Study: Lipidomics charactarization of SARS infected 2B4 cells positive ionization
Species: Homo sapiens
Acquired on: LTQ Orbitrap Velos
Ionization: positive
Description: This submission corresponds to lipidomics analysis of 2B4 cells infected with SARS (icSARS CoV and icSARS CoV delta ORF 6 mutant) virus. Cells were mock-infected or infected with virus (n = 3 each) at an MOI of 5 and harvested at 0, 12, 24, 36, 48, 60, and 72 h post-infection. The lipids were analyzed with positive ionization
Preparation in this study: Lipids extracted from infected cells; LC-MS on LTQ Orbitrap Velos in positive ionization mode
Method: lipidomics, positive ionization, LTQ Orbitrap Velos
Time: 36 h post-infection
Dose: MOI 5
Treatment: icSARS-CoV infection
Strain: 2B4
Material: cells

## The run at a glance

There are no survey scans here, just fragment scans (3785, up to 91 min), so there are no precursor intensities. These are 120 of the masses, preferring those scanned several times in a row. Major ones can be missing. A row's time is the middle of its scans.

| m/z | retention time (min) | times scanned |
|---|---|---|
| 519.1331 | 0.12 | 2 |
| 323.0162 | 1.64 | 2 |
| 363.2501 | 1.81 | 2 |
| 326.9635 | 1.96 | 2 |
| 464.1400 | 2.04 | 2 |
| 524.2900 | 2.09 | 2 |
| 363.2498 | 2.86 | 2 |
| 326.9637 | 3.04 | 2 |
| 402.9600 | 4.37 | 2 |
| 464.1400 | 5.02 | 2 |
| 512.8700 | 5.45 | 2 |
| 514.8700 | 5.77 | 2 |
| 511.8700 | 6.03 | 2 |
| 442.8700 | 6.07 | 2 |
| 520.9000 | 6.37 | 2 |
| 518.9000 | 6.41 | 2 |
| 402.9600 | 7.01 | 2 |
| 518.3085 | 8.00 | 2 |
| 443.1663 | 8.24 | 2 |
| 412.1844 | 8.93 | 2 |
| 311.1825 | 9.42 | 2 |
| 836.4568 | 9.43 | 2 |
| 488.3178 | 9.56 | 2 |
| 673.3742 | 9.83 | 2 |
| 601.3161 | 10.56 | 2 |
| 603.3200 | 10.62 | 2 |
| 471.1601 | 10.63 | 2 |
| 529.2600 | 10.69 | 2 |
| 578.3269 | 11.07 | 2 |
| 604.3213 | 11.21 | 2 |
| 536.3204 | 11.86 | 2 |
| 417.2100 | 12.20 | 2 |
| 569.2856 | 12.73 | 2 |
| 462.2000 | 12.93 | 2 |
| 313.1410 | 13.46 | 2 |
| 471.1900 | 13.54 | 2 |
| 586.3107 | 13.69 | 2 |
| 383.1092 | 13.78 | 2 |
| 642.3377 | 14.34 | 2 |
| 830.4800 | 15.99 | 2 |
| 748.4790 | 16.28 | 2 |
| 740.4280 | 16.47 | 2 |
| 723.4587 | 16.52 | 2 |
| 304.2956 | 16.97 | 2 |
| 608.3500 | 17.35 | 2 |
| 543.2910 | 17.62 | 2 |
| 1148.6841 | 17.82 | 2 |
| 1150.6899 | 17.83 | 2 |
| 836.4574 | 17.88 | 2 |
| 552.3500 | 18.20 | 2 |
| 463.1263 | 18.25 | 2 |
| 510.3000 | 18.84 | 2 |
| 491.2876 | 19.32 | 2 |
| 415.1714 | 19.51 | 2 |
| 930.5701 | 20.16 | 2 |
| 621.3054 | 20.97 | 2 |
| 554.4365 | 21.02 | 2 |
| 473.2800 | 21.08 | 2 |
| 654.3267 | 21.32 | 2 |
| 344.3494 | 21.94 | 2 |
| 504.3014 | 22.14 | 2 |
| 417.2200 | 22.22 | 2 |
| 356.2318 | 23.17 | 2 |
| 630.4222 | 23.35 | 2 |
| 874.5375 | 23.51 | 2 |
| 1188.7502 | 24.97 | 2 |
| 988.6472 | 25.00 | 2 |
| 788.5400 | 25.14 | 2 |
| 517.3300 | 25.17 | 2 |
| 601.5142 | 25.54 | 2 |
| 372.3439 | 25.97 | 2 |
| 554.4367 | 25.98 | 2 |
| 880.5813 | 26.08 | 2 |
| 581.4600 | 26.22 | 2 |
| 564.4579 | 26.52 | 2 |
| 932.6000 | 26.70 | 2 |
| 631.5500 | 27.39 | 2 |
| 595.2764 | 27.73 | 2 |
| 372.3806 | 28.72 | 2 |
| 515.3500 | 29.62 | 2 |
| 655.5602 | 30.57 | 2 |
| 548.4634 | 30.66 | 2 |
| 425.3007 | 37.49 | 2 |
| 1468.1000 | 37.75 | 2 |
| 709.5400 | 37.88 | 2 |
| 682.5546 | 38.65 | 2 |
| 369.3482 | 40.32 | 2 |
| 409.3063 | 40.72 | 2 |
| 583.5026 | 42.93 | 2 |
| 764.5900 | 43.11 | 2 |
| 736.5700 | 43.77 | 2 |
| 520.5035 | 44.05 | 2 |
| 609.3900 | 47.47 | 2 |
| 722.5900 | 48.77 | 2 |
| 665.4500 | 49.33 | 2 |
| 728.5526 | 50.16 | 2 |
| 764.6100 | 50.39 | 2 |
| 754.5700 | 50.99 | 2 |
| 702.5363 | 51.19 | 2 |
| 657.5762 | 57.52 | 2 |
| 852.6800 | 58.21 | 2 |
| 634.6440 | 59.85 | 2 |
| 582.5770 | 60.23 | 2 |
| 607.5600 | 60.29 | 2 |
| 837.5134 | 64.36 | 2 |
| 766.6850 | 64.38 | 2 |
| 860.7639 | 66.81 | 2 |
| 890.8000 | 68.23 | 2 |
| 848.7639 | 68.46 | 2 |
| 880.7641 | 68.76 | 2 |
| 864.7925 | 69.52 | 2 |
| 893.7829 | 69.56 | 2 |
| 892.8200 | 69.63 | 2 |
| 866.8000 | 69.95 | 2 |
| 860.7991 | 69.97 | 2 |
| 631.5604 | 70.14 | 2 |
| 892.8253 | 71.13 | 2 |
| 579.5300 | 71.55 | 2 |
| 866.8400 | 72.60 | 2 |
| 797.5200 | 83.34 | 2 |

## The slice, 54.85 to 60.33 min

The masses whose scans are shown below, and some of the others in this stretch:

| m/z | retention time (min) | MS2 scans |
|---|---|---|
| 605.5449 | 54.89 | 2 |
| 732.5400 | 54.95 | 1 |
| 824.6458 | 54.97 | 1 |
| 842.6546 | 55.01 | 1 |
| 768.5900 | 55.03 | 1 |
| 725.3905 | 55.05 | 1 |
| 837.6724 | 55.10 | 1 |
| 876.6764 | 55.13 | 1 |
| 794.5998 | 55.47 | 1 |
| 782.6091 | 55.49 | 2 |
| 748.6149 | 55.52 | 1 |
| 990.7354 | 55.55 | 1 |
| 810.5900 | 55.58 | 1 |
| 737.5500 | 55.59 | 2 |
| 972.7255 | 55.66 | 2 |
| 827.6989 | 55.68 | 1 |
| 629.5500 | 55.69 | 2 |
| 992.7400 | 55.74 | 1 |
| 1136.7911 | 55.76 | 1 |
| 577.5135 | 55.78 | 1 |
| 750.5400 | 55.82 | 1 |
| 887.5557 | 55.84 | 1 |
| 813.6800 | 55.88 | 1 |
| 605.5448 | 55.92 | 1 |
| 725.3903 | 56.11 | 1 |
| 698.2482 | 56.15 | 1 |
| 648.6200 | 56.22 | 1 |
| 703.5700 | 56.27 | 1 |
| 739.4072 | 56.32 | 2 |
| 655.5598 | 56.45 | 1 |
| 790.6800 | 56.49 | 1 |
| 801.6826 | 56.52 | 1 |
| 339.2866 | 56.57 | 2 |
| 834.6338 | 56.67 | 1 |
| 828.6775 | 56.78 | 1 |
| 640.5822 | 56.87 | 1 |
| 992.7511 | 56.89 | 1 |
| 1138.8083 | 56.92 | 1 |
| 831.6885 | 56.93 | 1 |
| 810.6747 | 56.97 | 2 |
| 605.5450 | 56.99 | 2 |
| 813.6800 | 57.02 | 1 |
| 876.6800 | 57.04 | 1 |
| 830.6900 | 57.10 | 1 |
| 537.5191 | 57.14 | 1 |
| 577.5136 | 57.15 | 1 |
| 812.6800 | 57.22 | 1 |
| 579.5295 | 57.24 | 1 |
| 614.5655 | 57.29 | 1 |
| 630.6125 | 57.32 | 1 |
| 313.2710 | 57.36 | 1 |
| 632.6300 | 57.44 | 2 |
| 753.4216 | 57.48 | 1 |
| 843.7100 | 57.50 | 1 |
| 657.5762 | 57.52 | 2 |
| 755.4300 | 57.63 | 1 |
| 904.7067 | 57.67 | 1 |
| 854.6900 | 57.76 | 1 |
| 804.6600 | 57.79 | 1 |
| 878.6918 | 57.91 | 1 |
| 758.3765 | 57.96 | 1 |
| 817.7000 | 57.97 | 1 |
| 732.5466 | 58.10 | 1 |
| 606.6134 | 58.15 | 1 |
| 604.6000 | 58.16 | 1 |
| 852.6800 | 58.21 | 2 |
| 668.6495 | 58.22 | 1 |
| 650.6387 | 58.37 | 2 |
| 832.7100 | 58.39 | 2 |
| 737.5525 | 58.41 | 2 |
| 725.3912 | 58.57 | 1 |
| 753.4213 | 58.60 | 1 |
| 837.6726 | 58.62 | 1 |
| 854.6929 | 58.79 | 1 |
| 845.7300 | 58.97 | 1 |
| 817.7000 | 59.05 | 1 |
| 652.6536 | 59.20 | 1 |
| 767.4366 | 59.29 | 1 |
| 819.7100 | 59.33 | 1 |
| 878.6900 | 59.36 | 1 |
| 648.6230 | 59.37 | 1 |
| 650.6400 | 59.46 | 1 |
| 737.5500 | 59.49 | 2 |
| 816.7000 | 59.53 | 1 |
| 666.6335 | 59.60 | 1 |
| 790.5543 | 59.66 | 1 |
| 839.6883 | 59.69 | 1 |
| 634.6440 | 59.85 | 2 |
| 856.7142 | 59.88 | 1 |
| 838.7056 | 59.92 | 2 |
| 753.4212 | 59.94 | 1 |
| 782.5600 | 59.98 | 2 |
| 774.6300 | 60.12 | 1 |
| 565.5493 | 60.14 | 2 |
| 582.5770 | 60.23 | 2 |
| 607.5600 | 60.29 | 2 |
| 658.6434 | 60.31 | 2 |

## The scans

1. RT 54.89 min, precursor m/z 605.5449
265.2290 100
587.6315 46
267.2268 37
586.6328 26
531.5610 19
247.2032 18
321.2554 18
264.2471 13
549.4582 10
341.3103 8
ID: Ion formula probably C39H73O4+.

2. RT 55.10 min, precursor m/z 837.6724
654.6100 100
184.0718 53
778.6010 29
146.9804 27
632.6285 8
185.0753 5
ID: Likely the lipid SM 42:1;O2 (C47H95N2O6P, [M+Na]+).
Peaks:
- 146.9804 C2H5NaO4P+
- 654.6100 C42H81NNaO2+ (loss of C5H14NO4P)
- 778.6010 C44H86NNaO6P+ (loss of C3H9N)

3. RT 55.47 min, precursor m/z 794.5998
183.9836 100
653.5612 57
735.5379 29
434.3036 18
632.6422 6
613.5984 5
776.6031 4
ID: Ion formula probably C46H85NO7P+. A better scan would help confirm this.

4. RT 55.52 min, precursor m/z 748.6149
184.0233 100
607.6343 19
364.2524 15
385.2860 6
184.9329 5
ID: Ion formula probably C42H87NO7P+. A better scan would help confirm this.

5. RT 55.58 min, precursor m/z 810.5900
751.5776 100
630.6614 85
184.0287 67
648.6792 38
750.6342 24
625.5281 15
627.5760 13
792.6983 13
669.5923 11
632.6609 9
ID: Ion formula probably C46H85NO8P+. A better scan would help confirm this. Much of the strong signal is not assigned to this ion.

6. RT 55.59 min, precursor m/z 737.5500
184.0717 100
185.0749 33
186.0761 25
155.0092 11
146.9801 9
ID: Likely the lipid SM 37:5;O2 (C42H77N2O6P, [M+H]+).
Peaks:
- 155.0092 C3H8O5P+
- 184.0717 C5H15NO4P+

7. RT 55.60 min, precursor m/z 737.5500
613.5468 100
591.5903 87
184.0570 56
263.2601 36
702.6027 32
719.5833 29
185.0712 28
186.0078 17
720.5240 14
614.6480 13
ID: Ion formula probably C42H78N2O6P+. A better scan would help confirm this.

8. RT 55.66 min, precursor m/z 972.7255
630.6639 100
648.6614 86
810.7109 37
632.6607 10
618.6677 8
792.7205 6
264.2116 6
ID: C54H102NO13+; most likely C54H101NO13 as [M+H]+. No structure assigned. Class: Sphingolipids. A better scan would help confirm this.
Peaks:
- 648.6614 C43H86NO2+
- 810.7109 C49H96NO7+ (loss of C5H6O6)

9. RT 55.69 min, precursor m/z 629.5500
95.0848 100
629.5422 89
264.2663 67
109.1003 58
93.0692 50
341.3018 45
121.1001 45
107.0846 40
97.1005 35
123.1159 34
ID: Small ions: 123.1159 C9H15+, 121.1001 C9H13+, 109.1003 C8H13+, 107.0846 C8H11+, 97.1005 C7H13+, 95.0848 C7H11+, 93.0692 C7H9+.

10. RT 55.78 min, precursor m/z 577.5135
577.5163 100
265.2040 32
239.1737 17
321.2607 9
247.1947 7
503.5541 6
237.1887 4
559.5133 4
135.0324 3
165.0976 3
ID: The ion is C37H69O4+. A better scan would help confirm this.

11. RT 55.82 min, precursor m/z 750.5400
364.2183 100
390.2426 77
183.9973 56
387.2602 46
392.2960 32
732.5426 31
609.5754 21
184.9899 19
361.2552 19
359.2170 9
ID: Ion formula probably C43H77NO7P+. A better scan would help confirm this.

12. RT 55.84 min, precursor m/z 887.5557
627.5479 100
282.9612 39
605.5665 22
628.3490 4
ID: Ion formula probably C47H84O13P+. A better scan would help confirm this.

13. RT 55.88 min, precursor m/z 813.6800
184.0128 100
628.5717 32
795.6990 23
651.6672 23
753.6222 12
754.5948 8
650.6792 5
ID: Ion formula probably C47H94N2O6P+.

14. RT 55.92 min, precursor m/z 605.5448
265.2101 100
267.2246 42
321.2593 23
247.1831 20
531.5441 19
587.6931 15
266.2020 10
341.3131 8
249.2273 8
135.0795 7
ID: Ion formula probably C39H73O4+. A better scan would help confirm this.

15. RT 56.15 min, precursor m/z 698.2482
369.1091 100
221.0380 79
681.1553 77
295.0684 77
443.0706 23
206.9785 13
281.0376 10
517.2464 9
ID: Reads as siloxane background ion. A better scan would help confirm this.

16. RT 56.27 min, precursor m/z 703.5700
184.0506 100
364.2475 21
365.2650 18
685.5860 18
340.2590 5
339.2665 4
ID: Candidate ion formulas, none certain: C39H80N2O6P+, score 0.25.

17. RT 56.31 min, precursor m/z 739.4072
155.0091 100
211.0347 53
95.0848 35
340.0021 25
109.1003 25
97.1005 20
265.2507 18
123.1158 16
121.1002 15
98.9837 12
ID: Small ions: 123.1158 C9H15+, 121.1002 C9H13+, 109.1003 C8H13+, 97.1005 C7H13+, 95.0848 C7H11+.

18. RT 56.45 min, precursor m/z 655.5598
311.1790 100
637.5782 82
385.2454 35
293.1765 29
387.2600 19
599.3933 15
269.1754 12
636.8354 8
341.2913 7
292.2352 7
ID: The ion is C43H75O4+. A better scan would help confirm this.

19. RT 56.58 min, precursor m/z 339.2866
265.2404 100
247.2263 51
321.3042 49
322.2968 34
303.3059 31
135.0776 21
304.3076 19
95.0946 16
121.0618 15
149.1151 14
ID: Ion formula probably C21H39O3+. A better scan would help confirm this. Much of the strong signal is not assigned to this ion.

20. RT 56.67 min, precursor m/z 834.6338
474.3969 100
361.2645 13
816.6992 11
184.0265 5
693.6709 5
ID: Ion formula probably C49H89NO7P+. A better scan would help confirm this.

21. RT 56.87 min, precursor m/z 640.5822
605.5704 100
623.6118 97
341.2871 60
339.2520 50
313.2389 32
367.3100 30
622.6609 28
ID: Ion formula probably C39H78NO5+.

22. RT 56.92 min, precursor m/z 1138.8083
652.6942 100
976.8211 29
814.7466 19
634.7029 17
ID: Ion formula probably C60H116NO18+. A better scan would help confirm this.

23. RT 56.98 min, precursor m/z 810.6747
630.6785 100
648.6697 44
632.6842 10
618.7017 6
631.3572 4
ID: The ion is C48H92NO8+. A better scan would help confirm this.

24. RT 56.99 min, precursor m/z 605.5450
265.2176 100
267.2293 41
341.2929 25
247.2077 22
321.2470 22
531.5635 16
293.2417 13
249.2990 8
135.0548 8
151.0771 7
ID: Ion formula probably C39H73O4+.

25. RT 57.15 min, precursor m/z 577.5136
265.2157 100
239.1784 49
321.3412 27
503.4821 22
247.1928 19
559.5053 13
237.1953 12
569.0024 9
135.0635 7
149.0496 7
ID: The ion is C37H69O4+. A better scan would help confirm this.

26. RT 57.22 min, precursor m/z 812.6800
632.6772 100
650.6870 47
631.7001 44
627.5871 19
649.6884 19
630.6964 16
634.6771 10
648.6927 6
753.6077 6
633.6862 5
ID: Ion formula probably C48H92NO8+. What was isolated is the M+2 isotope of that ion.

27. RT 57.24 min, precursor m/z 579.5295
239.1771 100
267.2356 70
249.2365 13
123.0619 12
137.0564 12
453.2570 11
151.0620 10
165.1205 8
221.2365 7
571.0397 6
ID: The ion is C37H71O4+. A better scan would help confirm this.

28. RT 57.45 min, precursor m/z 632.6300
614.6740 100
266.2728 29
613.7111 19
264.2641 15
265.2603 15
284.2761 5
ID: The ion is C42H82NO2+. A better scan would help confirm this. Much of the strong signal is not assigned to this ion.

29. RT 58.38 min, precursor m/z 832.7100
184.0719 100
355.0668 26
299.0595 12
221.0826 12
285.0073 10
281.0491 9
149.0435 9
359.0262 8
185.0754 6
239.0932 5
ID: Reads as siloxane background ion.

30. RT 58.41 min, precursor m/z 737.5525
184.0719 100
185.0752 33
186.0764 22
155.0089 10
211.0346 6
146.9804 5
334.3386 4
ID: Likely the lipid SM 37:5;O2 (C42H77N2O6P, [M+H]+).
Peaks:
- 155.0089 C3H8O5P+
- 184.0719 C5H15NO4P+
- 211.0346 C6H12O6P+

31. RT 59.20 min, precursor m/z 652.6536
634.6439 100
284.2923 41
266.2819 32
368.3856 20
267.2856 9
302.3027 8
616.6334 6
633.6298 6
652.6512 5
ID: C42H86NO3+; most likely C42H85NO3 as [M+H]+. No structure assigned.
Peaks:
- 266.2819 C18H36N+
- 284.2923 C18H38NO+
- 302.3027 C18H40NO2+
- 368.3856 C24H50NO+
- 616.6334 C42H82NO+ (loss of 2 H2O)
- 634.6439 C42H84NO2+ (loss of H2O)
- 652.6512 C42H86NO3+ (precursor)

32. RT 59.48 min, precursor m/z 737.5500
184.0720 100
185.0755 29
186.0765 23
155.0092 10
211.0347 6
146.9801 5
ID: Likely the lipid SM 37:5;O2 (C42H77N2O6P, [M+H]+).
Peaks:
- 155.0092 C3H8O5P+
- 184.0720 C5H15NO4P+
- 211.0347 C6H12O6P+

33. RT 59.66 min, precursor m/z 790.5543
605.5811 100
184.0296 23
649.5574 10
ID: Ion formula probably C42H81NO10P+. A better scan would help confirm this.
Peaks:
- 605.5811 C40H77O3+ (loss of C2H4NO7P)

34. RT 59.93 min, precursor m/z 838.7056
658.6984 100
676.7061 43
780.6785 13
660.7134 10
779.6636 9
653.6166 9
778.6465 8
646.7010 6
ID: The ion is C50H96NO8+. A better scan would help confirm this.

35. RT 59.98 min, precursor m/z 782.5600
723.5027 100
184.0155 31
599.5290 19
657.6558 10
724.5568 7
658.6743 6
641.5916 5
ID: Ion formula probably C42H82NNaO8P+. A better scan would help confirm this. Much of the strong signal is not assigned to this ion.

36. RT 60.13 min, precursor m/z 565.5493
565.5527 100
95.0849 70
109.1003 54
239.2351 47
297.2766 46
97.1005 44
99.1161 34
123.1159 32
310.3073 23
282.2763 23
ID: Candidate ion formulas, none certain: C37H73O3+, score 0.32. Small ions: 123.1159 C9H15+, 109.1003 C8H13+, 99.1161 C7H15+, 97.1005 C7H13+, 95.0849 C7H11+.

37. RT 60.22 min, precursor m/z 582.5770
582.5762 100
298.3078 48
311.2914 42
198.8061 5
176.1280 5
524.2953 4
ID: Tentatively the lipid Cer 37:0;O2 (C37H75NO3, [M+H]+).
Peaks:
- 298.3078 C19H40NO+
- 311.2914 C20H39O2+
- 582.5762 C37H76NO3+ (precursor)

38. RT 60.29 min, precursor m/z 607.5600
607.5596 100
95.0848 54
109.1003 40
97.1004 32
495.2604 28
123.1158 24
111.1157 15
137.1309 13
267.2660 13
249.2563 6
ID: C39H75O4+; most likely C39H76O5 as [M+H-H2O]+. No structure assigned.
Peaks:
- 95.0848 C7H11+
- 97.1004 C7H13+
- 109.1003 C8H13+
- 111.1157 C8H15+
- 123.1158 C9H15+
- 137.1309 C10H17+
- 249.2563 C18H33+
- 267.2660 C18H35O+
- 607.5596 C39H75O4+ (precursor)

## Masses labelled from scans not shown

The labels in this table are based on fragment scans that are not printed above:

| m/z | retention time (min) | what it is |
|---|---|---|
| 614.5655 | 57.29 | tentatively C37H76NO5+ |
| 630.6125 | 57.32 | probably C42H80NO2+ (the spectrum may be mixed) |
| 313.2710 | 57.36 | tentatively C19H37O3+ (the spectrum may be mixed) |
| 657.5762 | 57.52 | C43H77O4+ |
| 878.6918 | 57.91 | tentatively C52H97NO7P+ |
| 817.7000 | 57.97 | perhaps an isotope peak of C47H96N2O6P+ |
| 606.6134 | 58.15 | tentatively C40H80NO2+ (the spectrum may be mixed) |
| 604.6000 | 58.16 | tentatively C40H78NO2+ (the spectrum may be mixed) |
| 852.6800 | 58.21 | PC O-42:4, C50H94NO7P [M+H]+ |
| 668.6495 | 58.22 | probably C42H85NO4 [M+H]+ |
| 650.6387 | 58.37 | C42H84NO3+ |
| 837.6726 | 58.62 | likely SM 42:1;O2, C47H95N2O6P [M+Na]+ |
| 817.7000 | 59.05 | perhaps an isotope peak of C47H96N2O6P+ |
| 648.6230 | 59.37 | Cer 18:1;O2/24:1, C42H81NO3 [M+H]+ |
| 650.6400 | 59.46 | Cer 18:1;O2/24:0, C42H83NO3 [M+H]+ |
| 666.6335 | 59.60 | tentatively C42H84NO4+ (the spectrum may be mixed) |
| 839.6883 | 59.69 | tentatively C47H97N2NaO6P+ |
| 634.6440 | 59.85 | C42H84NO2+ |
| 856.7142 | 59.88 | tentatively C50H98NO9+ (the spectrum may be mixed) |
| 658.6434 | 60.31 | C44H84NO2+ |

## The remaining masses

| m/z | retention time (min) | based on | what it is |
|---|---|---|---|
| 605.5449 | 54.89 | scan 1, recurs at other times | tentatively C39H73O4+ (perhaps background, or a peak's tail) |
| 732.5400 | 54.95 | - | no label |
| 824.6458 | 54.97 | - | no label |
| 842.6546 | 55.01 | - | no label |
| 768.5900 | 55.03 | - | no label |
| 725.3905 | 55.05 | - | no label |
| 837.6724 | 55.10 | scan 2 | likely SM 42:1;O2, C47H95N2O6P [M+Na]+ |
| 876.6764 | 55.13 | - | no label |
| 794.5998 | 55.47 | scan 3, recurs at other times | tentatively C46H85NO7P+ (perhaps background, or a peak's tail) |
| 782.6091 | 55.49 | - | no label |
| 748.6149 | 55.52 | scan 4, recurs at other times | tentatively C42H87NO7P+ (perhaps background, or a peak's tail) |
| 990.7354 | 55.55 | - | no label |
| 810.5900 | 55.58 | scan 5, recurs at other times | tentatively C46H85NO8P+ (the spectrum may be mixed) (perhaps background, or a peak's tail) |
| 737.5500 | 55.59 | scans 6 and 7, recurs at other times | likely SM 37:5;O2, C42H77N2O6P [M+H]+ (perhaps background, or a peak's tail) |
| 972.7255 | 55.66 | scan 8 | probably C54H101NO13 [M+H]+ |
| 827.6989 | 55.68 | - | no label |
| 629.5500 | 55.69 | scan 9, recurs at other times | no label (perhaps background, or a peak's tail) |
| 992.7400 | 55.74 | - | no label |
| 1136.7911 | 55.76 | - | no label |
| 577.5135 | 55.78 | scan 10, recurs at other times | probably C37H69O4+ (perhaps background, or a peak's tail) |
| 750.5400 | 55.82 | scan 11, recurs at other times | tentatively C43H77NO7P+ (perhaps background, or a peak's tail) |
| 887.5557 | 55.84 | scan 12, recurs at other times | tentatively C47H84O13P+ (perhaps background, or a peak's tail) |
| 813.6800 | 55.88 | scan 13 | tentatively C47H94N2O6P+ |
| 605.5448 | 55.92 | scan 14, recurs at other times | tentatively C39H73O4+ (perhaps background, or a peak's tail) |
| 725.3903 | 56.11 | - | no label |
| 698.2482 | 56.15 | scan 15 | probably a siloxane background ion |
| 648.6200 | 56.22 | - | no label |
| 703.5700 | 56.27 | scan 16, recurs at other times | no label (perhaps background, or a peak's tail) |
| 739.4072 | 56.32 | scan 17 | no label |
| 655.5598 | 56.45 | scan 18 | probably C43H75O4+ |
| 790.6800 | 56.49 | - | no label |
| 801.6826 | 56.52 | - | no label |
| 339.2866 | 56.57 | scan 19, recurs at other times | tentatively C21H39O3+ (the spectrum may be mixed) (perhaps background, or a peak's tail) |
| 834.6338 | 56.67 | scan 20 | tentatively C49H89NO7P+ |
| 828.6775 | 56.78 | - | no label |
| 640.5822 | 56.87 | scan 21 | tentatively C39H78NO5+ |
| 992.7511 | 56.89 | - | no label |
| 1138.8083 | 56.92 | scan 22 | tentatively C60H116NO18+ |
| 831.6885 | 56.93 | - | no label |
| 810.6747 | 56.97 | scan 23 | probably C48H92NO8+ |
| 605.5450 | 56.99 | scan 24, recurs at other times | tentatively C39H73O4+ (perhaps background, or a peak's tail) |
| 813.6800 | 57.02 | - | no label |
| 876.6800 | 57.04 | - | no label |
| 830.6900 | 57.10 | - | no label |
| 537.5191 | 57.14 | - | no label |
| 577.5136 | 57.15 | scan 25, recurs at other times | probably C37H69O4+ (perhaps background, or a peak's tail) |
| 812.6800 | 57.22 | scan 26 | perhaps an isotope peak of C48H92NO8+ |
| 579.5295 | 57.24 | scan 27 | probably C37H71O4+ |
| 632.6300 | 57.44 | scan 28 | probably C42H82NO2+ (the spectrum may be mixed) |
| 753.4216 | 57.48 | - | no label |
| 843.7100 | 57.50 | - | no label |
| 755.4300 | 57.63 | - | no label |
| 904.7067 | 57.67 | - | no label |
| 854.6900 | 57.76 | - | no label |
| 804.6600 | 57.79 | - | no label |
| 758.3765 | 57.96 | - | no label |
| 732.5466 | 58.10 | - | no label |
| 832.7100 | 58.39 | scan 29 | probably a siloxane background ion |
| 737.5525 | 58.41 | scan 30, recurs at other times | likely SM 37:5;O2, C42H77N2O6P [M+H]+ (perhaps background, or a peak's tail) |
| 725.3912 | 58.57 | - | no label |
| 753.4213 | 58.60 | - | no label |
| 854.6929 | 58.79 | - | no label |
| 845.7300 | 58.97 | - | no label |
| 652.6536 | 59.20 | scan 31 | probably C42H85NO3 [M+H]+ |
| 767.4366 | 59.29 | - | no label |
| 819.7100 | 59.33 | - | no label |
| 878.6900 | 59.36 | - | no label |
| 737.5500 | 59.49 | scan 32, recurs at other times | likely SM 37:5;O2, C42H77N2O6P [M+H]+ (perhaps background, or a peak's tail) |
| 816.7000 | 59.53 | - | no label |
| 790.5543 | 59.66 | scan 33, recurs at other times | tentatively C42H81NO10P+ (perhaps background, or a peak's tail) |
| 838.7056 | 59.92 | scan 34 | probably C50H96NO8+ |
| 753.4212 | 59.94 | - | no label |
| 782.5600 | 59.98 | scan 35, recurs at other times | tentatively C42H82NNaO8P+ (the spectrum may be mixed) (perhaps background, or a peak's tail) |
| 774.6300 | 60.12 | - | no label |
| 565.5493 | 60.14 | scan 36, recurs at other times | no label (perhaps background, or a peak's tail) |
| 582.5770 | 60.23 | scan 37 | tentatively Cer 37:0;O2, C37H75NO3 [M+H]+ |
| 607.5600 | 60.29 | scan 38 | probably C39H76O5 [M+H-H2O]+ |